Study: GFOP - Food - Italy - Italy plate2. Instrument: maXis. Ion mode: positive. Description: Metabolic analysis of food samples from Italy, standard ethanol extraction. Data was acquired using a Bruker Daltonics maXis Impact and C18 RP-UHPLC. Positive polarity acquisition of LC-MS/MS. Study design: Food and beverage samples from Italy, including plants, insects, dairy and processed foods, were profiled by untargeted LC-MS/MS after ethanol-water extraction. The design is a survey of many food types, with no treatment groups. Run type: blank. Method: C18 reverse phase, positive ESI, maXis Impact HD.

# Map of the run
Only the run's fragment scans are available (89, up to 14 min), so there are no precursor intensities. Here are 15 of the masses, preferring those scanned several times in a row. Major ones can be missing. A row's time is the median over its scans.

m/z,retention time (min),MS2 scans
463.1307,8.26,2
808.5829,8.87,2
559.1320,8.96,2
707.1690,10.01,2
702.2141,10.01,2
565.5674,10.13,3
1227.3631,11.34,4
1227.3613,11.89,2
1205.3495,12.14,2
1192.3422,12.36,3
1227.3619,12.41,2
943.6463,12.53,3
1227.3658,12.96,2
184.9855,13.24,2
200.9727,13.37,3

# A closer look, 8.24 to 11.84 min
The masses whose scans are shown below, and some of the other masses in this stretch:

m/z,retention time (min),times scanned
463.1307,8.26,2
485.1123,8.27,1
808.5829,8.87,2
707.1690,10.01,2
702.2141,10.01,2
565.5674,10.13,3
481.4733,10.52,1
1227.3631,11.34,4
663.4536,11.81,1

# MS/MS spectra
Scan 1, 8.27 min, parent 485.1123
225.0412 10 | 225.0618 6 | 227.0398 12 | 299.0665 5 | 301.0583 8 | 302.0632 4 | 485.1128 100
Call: Ion formula C23H21F3N2NaO3S+; adduct and structure open. Another ion of the same compound would help confirm this.

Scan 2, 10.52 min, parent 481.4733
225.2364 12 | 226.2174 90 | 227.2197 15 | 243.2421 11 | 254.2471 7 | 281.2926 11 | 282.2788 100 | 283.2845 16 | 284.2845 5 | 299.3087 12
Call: Likely formula C30H60N2O2 ([M+H]+, ion C30H61N2O2+).
Candidates for C30H60N2O2 [M+H]+, with the chance of each: 18% CCCCCCCCCCCCCCCC(=O)NCCNC(=O)CCCCCCCCCCC (in silico); 82% other
Assigned peaks: 226.2174 C14H28NO+; 243.2421 C14H31N2O+; 254.2471 C16H32NO+; 282.2788 C18H36NO+

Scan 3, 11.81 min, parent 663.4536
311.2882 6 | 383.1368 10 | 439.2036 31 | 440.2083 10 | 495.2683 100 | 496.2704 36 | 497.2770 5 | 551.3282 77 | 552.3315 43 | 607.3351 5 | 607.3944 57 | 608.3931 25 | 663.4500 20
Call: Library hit: Tris(2,4-di-tert-butylphenyl)phosphate; C42H63O4P; [M+H]+; CC(C)(C)c1ccc(OP(=O)(Oc2ccc(C(C)(C)C)cc2C(C)(C)C)Oc2ccc(C(C)(C)C)cc2C(C)(C)C)c(C(C)(C)C)c1.
Assigned peaks: 439.2036 C26H32O4P+; 495.2683 C30H40O4P+; 551.3282 C34H48O4P+; 607.3944 C38H56O4P+ (loss of C4H8); 663.4500 C42H64O4P+ (precursor)

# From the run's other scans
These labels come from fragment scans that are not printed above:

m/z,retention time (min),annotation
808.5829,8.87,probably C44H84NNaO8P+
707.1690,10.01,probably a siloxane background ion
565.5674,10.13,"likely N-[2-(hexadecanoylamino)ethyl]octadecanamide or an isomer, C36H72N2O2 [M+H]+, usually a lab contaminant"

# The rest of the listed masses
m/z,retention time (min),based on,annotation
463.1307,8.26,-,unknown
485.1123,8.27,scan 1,probably C23H21F3N2NaO3S+
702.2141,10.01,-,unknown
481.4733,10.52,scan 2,probably C30H60N2O2 [M+H]+
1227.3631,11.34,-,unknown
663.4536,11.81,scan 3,"putatively Tris(2,4-di-tert-butylphenyl)phosphate, C42H63O4P [M+H]+, usually a lab contaminant"